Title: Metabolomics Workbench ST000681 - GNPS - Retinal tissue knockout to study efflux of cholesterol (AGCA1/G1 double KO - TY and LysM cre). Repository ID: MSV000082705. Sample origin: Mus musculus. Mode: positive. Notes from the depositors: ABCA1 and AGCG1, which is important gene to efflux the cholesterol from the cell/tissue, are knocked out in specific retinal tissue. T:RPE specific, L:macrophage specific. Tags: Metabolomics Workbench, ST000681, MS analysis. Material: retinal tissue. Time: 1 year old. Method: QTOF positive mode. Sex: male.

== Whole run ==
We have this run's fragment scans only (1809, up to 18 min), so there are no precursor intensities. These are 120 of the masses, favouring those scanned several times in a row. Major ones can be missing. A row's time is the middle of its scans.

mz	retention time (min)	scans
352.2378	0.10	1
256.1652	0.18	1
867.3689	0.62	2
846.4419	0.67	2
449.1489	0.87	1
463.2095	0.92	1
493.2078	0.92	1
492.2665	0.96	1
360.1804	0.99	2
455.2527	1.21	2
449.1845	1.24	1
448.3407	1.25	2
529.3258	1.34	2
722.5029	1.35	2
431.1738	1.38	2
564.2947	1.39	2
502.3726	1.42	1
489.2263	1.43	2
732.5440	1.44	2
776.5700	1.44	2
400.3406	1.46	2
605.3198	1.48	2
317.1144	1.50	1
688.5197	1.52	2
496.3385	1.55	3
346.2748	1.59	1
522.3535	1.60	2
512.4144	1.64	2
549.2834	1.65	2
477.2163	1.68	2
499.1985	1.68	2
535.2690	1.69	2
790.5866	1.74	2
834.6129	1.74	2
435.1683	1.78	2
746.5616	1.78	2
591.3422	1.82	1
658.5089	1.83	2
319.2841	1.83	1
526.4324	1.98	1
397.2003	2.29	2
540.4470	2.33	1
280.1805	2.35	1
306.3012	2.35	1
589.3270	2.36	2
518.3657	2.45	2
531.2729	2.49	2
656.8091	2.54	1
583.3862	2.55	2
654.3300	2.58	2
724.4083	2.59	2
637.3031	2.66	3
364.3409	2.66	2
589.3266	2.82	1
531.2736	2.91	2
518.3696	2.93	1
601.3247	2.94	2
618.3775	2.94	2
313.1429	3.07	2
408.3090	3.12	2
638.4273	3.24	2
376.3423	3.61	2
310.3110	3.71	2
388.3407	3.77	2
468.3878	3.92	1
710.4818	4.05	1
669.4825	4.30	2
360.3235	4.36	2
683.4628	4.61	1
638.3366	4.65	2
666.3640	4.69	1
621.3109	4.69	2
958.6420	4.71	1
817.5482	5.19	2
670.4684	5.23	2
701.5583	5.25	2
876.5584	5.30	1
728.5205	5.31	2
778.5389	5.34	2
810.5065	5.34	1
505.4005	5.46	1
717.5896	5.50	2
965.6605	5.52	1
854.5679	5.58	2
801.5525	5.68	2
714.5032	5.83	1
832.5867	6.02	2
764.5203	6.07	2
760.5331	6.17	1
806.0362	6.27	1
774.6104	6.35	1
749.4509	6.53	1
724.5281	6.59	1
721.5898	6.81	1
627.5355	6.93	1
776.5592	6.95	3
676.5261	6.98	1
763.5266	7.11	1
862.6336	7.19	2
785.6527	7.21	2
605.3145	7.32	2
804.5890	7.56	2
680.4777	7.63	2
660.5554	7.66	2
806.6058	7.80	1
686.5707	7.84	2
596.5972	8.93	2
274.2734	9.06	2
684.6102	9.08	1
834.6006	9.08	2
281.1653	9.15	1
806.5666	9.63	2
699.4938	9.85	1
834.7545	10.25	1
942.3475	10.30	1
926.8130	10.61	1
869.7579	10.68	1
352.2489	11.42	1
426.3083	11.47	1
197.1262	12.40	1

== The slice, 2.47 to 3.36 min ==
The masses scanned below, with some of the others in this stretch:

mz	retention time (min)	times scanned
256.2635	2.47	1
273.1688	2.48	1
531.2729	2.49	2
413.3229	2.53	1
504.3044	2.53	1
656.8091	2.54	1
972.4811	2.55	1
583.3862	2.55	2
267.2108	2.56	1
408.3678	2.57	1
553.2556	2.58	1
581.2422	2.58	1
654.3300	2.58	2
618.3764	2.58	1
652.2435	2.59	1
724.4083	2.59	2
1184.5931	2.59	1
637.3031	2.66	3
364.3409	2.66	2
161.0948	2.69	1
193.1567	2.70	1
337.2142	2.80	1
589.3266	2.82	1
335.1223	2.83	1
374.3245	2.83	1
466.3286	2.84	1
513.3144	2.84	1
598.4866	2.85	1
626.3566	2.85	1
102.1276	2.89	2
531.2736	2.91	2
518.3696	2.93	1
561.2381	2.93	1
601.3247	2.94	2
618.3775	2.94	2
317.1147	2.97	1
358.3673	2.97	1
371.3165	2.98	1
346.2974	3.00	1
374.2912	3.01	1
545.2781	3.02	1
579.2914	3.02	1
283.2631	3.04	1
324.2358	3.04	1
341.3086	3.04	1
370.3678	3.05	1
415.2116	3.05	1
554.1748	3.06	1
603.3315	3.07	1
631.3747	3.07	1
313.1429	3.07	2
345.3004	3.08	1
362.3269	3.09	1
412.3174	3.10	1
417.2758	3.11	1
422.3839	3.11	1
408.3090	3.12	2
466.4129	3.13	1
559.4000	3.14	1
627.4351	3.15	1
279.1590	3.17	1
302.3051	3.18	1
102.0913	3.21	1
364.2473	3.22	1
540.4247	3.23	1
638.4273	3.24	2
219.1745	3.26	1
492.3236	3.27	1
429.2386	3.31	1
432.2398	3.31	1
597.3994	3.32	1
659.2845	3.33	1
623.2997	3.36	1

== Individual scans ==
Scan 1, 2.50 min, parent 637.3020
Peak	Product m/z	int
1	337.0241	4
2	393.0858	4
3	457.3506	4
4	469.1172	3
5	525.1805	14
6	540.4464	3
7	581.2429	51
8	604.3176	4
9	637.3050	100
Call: Best ion formula, uncertain: C33H51O8P2+. This ion alone may not settle the call.
Peak assignments:
- 637.3050 precursor
- 581.2429 C29H43O8P2+ (loss of C4H8)
- 525.1805 C25H35O8P2+
- 469.1172 C21H27O8P2+
- 393.0858 C15H23O8P2+
- 337.0241 C11H15O8P2+

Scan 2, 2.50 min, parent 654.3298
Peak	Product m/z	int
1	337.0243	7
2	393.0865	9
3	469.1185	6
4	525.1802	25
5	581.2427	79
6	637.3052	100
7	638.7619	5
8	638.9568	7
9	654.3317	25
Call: Tentatively CC(C)(C)c1ccc(OP2(=O)OCC3(CO2)COP(=O)(Oc2ccc(C(C)(C)C)cc2C(C)(C)C)OC3)c(C(C)(C)C)c1 (C33H50O8P2, [M+NH4]+).
Candidates for C33H50O8P2 [M+NH4]+, with the chance of each:
- CC(C)(C)c1ccc(OP2(=O)OCC3(CO2)COP(=O)(Oc2ccc(C(C)(C)C)cc2C(C)(C)C)OC3)c(C(C)(C)C)c1 (0.63)
- none of these (0.37)
Peak assignments:
- 654.3317 precursor
- 637.3052 C33H51O8P2+ (loss of NH3)
- 581.2427 C29H43O8P2+ (loss of C4H11N)
- 525.1802 C25H35O8P2+
- 469.1185 C21H27O8P2+
- 393.0865 C15H23O8P2+
- 337.0243 C11H15O8P2+

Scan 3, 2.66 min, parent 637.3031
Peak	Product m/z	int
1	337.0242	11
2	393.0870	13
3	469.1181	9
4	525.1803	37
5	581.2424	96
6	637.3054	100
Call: Comes out with scan 2, and together they fit one molecule, C33H50O8P2, as [M+NH4]+ there and [M+H]+ here. That would make the ion C33H51O8P2+.
Peak assignments:
- 637.3054 precursor
- 581.2424 C29H43O8P2+ (loss of C4H8)
- 525.1803 C25H35O8P2+
- 469.1181 C21H27O8P2+
- 393.0870 C15H23O8P2+
- 337.0242 C11H15O8P2+

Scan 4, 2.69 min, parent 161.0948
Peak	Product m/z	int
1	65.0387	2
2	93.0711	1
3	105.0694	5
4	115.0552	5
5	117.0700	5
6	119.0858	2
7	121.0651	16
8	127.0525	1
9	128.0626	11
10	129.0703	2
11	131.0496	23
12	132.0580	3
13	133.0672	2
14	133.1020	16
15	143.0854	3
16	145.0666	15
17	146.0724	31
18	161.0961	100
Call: Ion formula C11H13O+; adduct and structure open.
Peak assignments:
- 161.0961 precursor
- 146.0724 C10H10O+•
- 143.0854 C11H11+ (loss of H2O)
- 133.1020 C10H13+ (loss of CO)
- 131.0496 C9H7O+ (loss of C2H6)
- 129.0703 C10H9+ (loss of CH4O)
- 128.0626 C10H8+•
- 121.0651 C8H9O+ (loss of C3H4)
- 119.0858 C9H11+ (loss of C2H2O)
- 117.0700 C9H9+ (loss of C2H4O)
- 115.0552 C9H7+ (loss of C2H6O)
- 105.0694 C8H9+ (loss of C3H4O)
- 65.0387 C5H5+ (loss of C6H8O)

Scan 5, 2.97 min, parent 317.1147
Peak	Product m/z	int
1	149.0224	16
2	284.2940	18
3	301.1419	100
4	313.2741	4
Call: Ion formula C16H22KO4+; adduct and structure open. A better scan would help confirm this. Much of the strong signal is not assigned to this ion.

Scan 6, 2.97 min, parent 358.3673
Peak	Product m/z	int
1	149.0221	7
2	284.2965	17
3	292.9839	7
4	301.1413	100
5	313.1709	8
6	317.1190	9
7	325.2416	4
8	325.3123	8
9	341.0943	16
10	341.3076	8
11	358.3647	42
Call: Best ion formula, uncertain: C22H48NO2+. The call may need more than this one scan. Much of the strong signal is not assigned to this ion.

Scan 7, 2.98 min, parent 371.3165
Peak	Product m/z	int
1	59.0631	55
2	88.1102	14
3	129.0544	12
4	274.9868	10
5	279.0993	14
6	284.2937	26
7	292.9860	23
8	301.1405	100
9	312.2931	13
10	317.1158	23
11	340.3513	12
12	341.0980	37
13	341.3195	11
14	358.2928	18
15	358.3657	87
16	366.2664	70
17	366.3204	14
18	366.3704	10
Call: Best ion formula, uncertain: C22H43O4+. A better scan would help confirm this. Much of the strong signal is not assigned to this ion.

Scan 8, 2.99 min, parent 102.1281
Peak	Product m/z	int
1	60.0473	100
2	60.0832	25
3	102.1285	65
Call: Best ion formula, uncertain: C6H16N+. Much of the strong signal is not assigned to this ion.

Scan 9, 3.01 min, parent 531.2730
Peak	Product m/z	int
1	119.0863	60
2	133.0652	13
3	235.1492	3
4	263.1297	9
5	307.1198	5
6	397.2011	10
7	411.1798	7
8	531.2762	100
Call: Best ion formula, uncertain: C33H39O6+. This ion alone may not settle the call.
Peak assignments:
- 531.2762 precursor
- 411.1798 C24H27O6+
- 397.2011 C24H29O5+
- 307.1198 C16H19O6+
- 263.1297 C15H19O4+
- 235.1492 C18H19+
- 133.0652 C9H9O+
- 119.0863 C9H11+

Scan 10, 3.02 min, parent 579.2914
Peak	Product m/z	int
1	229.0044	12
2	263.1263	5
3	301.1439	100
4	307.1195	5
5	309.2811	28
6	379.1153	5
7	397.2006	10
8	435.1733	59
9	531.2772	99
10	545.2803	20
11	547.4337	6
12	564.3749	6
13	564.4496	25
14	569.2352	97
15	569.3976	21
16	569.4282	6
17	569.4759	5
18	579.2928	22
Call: Best ion formula, uncertain: C32H44NaO8+. A better scan would help confirm this. Much of the strong signal is not assigned to this ion.

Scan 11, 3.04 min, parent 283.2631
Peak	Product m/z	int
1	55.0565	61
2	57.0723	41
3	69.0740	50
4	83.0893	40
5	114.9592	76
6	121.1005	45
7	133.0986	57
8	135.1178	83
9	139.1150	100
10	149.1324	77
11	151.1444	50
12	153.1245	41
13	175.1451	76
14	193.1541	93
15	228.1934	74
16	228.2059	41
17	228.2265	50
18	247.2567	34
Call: No confident match or formula.

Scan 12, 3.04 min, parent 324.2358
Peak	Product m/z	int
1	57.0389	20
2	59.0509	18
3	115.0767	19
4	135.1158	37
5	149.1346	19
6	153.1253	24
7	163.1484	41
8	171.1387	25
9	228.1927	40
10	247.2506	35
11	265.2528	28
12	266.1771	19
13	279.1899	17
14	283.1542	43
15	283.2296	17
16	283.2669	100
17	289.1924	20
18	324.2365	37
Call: Fragments with one fitting formula: 163.1484 C12H19+.

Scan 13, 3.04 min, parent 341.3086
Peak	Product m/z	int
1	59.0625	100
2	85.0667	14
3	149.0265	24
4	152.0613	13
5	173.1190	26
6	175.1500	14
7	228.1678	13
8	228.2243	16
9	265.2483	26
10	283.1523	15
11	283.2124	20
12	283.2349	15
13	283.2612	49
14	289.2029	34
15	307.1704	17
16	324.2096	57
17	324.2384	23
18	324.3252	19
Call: No annotation.

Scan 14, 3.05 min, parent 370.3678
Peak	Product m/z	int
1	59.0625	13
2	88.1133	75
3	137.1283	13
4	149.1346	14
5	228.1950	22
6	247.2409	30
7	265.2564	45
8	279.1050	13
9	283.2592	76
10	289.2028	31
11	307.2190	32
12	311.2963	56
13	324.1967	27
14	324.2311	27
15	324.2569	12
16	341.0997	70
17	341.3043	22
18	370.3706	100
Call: Best ion formula, uncertain: C23H48NO2+. Much of the strong signal is not assigned to this ion.

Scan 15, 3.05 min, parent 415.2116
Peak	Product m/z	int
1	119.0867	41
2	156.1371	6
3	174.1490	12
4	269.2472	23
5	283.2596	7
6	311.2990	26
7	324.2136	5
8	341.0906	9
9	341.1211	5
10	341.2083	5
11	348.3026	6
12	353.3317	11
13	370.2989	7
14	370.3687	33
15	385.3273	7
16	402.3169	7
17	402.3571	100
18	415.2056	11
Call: Best ion formula, uncertain: C22H32NaO6+. A better scan would help confirm this. Much of the strong signal is not assigned to this ion.

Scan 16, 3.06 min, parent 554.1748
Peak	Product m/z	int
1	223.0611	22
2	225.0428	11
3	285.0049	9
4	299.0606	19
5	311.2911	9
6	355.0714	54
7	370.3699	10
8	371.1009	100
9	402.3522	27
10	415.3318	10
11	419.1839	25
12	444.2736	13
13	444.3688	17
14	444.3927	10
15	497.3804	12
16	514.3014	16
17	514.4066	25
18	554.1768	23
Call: Likely siloxane background ion.

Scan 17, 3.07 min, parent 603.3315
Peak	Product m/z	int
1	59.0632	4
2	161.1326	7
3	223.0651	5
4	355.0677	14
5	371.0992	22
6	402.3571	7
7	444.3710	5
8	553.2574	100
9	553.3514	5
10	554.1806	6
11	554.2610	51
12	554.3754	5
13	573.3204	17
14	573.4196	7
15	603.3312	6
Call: Precursor loses CH2O to 573.3204. Fragments with one fitting formula: 161.1326 C12H17+.

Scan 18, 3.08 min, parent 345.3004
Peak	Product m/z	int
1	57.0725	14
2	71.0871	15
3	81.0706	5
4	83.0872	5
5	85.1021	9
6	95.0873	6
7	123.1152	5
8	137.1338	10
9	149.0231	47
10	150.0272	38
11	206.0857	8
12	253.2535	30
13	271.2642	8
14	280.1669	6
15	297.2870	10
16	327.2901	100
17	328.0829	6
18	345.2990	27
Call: A weak lead: MG 17:0, C20H40O4, [M+H]+. A better scan would help confirm this.
Peak assignments:
- 345.2990 precursor
- 327.2901 C20H39O3+ (loss of H2O)
- 271.2642 C17H35O2+ (loss of C3H6O2)
- 253.2535 C17H33O+ (loss of C3H8O3)
- 85.1021 C6H13+
- 81.0706 C6H9+

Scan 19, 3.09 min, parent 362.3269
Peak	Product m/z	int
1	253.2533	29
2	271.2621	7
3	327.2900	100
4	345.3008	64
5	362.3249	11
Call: Appears at about the same time as scan 18, and together they fit one molecule, C20H40O4, as [M+H]+ there and [M+NH4]+ here. Probably MG 17:0, C20H40O4, as [M+NH4]+.
Peak assignments:
- 362.3249 precursor
- 345.3008 C20H41O4+ (loss of NH3)
- 327.2900 C20H39O3+ (loss of H2O + NH3)
- 271.2621 C17H35O2+ (loss of C3H9NO2)
- 253.2533 C17H33O+

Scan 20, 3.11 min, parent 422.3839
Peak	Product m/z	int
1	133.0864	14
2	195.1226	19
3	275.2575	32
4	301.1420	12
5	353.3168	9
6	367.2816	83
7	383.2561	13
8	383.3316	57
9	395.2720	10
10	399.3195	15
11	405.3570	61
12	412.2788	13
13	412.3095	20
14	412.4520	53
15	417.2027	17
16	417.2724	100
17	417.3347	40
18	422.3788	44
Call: Best ion formula, uncertain: C23H52NO5+. The call may need more than this one scan. Much of the strong signal is not assigned to this ion.

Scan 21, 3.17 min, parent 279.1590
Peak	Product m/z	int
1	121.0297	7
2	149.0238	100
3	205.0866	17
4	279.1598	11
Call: Tentatively Dibutyl phthalate, CCCCOC(=O)c1ccccc1C(=O)OCCCC or a related isomer (C16H22O4, [M+H]+).
Candidates for C16H22O4 [M+H]+, with the chance of each:
- Dibutyl phthalate, CCCCOC(=O)c1ccccc1C(=O)OCCCC (0.41)
- Octyl hydrogen phthalate, CCCCCCCCOC(=O)c1ccccc1C(=O)O (0.13)
- Butyl isobutyl phthalate, CCCCOC(=O)c1ccccc1C(=O)OCC(C)C (0.10)
- MEHP, CCCCC(CC)COC(=O)c1ccccc1C(=O)O (0.04)
- none of these (0.32)
Peak assignments:
- 279.1598 precursor
- 205.0866 C12H13O3+ (loss of C4H10O)
- 149.0238 C8H5O3+

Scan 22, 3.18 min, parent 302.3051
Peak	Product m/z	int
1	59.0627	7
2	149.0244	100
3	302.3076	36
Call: Best ion formula, uncertain: C18H40NO2+.

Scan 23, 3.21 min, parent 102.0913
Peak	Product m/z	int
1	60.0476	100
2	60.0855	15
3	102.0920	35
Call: Best ion formula, uncertain: C5H12NO+. Much of the strong signal is not assigned to this ion.

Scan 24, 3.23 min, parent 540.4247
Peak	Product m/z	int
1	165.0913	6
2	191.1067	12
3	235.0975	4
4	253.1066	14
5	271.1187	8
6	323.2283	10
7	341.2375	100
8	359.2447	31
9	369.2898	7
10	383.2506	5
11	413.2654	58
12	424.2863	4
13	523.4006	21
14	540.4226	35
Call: Best ion formula, uncertain: C31H58NO6+. This ion alone may not settle the call. Much of the strong signal is not assigned to this ion.

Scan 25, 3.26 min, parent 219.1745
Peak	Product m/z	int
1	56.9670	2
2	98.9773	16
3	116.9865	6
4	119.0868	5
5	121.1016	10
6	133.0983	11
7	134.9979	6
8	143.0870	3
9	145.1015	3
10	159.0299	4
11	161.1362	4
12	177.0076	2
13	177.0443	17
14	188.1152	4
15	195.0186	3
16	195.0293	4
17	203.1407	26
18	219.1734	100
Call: Best ion formula, uncertain: C15H23O+. The call may need more than this one scan.

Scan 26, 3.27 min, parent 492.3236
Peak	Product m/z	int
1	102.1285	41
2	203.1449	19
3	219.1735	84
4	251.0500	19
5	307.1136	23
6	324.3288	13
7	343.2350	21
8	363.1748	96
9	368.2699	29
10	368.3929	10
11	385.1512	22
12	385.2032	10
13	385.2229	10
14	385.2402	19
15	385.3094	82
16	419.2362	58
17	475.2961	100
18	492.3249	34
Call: Best ion formula, uncertain: C28H47NO4P+.
Peak assignments:
- 492.3249 precursor
- 475.2961 C28H44O4P+ (loss of NH3)
- 419.2362 C24H36O4P+ (loss of C4H11N)
- 363.1748 C20H28O4P+
- 219.1735 C15H23O+

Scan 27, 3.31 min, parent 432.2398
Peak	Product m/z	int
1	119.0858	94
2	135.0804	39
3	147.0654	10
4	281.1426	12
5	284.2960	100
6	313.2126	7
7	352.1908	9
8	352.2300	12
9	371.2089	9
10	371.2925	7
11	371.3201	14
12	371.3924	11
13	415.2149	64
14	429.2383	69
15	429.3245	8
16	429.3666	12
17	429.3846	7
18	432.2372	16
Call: Precursor loses NH3 to 415.2149. Fragments with one fitting formula: 119.0858 C9H11+.

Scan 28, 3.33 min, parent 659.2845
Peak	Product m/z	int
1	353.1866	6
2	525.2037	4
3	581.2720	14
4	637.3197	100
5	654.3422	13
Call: Best ion formula, uncertain: C33H50NaO8P2+. Much of the strong signal is not assigned to this ion.

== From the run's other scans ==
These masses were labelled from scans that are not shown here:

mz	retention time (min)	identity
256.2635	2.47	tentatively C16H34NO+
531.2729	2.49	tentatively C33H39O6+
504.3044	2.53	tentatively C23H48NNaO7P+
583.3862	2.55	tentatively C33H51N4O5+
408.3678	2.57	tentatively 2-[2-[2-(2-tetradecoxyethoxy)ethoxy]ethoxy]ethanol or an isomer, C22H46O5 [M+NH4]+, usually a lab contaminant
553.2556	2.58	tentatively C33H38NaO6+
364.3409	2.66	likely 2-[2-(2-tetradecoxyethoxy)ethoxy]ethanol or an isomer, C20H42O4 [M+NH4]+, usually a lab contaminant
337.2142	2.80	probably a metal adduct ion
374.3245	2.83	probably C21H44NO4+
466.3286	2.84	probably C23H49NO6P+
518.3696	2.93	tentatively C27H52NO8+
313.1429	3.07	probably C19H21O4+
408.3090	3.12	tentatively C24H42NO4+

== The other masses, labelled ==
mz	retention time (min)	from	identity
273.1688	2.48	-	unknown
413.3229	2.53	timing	probably [M+Na]+ of the molecule that gives 408.3678 (C22H46O5), usually a lab contaminant
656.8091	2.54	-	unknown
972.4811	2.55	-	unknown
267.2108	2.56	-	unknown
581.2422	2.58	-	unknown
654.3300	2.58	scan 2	tentatively CC(C)(C)c1ccc(OP2(=O)OCC3(CO2)COP(=O)(Oc2ccc(C(C)(C)C)cc2C(C)(C)C)OC3)c(C(C)(C)C)c1, C33H50O8P2 [M+NH4]+, usually a lab contaminant
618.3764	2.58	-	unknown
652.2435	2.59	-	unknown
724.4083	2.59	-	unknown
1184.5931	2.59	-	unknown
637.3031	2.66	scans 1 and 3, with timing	probably [M+H]+ of the molecule that gives 654.3300 (C33H50O8P2), usually a lab contaminant
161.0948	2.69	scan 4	C11H13O+
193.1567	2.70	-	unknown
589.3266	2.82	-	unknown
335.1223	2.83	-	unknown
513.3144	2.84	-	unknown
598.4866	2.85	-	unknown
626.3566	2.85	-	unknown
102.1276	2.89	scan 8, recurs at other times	tentatively C6H16N+ (the spectrum may be mixed) (perhaps background, or a peak's tail)
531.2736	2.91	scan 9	tentatively C33H39O6+
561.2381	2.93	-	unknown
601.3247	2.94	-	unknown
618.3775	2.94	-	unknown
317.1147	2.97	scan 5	probably C16H22KO4+ (the spectrum may be mixed)
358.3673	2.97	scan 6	tentatively C22H48NO2+ (the spectrum may be mixed)
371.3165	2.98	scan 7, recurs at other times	tentatively C22H43O4+ (the spectrum may be mixed) (perhaps background, or a peak's tail)
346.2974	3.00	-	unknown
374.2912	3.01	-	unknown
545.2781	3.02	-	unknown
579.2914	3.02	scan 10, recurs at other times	tentatively C32H44NaO8+ (the spectrum may be mixed) (perhaps background, or a peak's tail)
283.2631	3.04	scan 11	unknown
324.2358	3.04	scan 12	unknown
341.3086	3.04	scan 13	unknown
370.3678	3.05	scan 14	tentatively C23H48NO2+ (the spectrum may be mixed)
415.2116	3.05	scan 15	tentatively C22H32NaO6+ (the spectrum may be mixed)
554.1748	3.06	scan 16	probably a siloxane background ion
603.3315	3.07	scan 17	unknown
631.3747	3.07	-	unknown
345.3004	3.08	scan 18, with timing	probably [M+H]+ of the molecule that gives 362.3269 (likely MG 17:0)
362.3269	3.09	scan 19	likely MG 17:0, C20H40O4 [M+NH4]+
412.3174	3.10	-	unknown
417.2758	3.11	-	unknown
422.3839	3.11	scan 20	tentatively C23H52NO5+ (the spectrum may be mixed)
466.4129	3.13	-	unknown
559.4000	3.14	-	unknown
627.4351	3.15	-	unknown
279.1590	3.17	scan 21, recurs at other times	tentatively Dibutyl phthalate or an isomer, C16H22O4 [M+H]+, usually a lab contaminant (perhaps background, or a peak's tail)
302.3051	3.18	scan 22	tentatively C18H40NO2+
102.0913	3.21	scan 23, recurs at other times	tentatively C5H12NO+ (the spectrum may be mixed) (perhaps background, or a peak's tail)
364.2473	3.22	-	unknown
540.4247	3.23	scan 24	tentatively C31H58NO6+ (the spectrum may be mixed)
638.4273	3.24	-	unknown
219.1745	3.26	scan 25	tentatively C15H23O+
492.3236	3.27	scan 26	tentatively C28H47NO4P+
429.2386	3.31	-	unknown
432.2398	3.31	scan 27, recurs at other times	unknown (perhaps background, or a peak's tail)
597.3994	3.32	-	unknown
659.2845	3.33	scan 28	tentatively C33H50NaO8P2+ (the spectrum may be mixed)
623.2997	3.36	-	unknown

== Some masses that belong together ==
- At 2.57 min, 2 masses probably come from one molecule, tentatively 2-[2-[2-(2-tetradecoxyethoxy)ethoxy]ethoxy]ethanol or an isomer (C22H46O5), usually a lab contaminant: 408.3678 [M+NH4]+ and 413.3229 [M+Na]+.
- At 2.58 min, 2 masses probably come from one molecule, tentatively CC(C)(C)c1ccc(OP2(=O)OCC3(CO2)COP(=O)(Oc2ccc(C(C)(C)C)cc2C(C)(C)C)OC3)c(C(C)(C)C)c1 (C33H50O8P2), usually a lab contaminant: 654.3300 [M+NH4]+ and 637.3031 [M+H]+.
- At 3.09 min, 2 masses probably come from one molecule, likely MG 17:0 (C20H40O4): 362.3269 [M+NH4]+ and 345.3004 [M+H]+.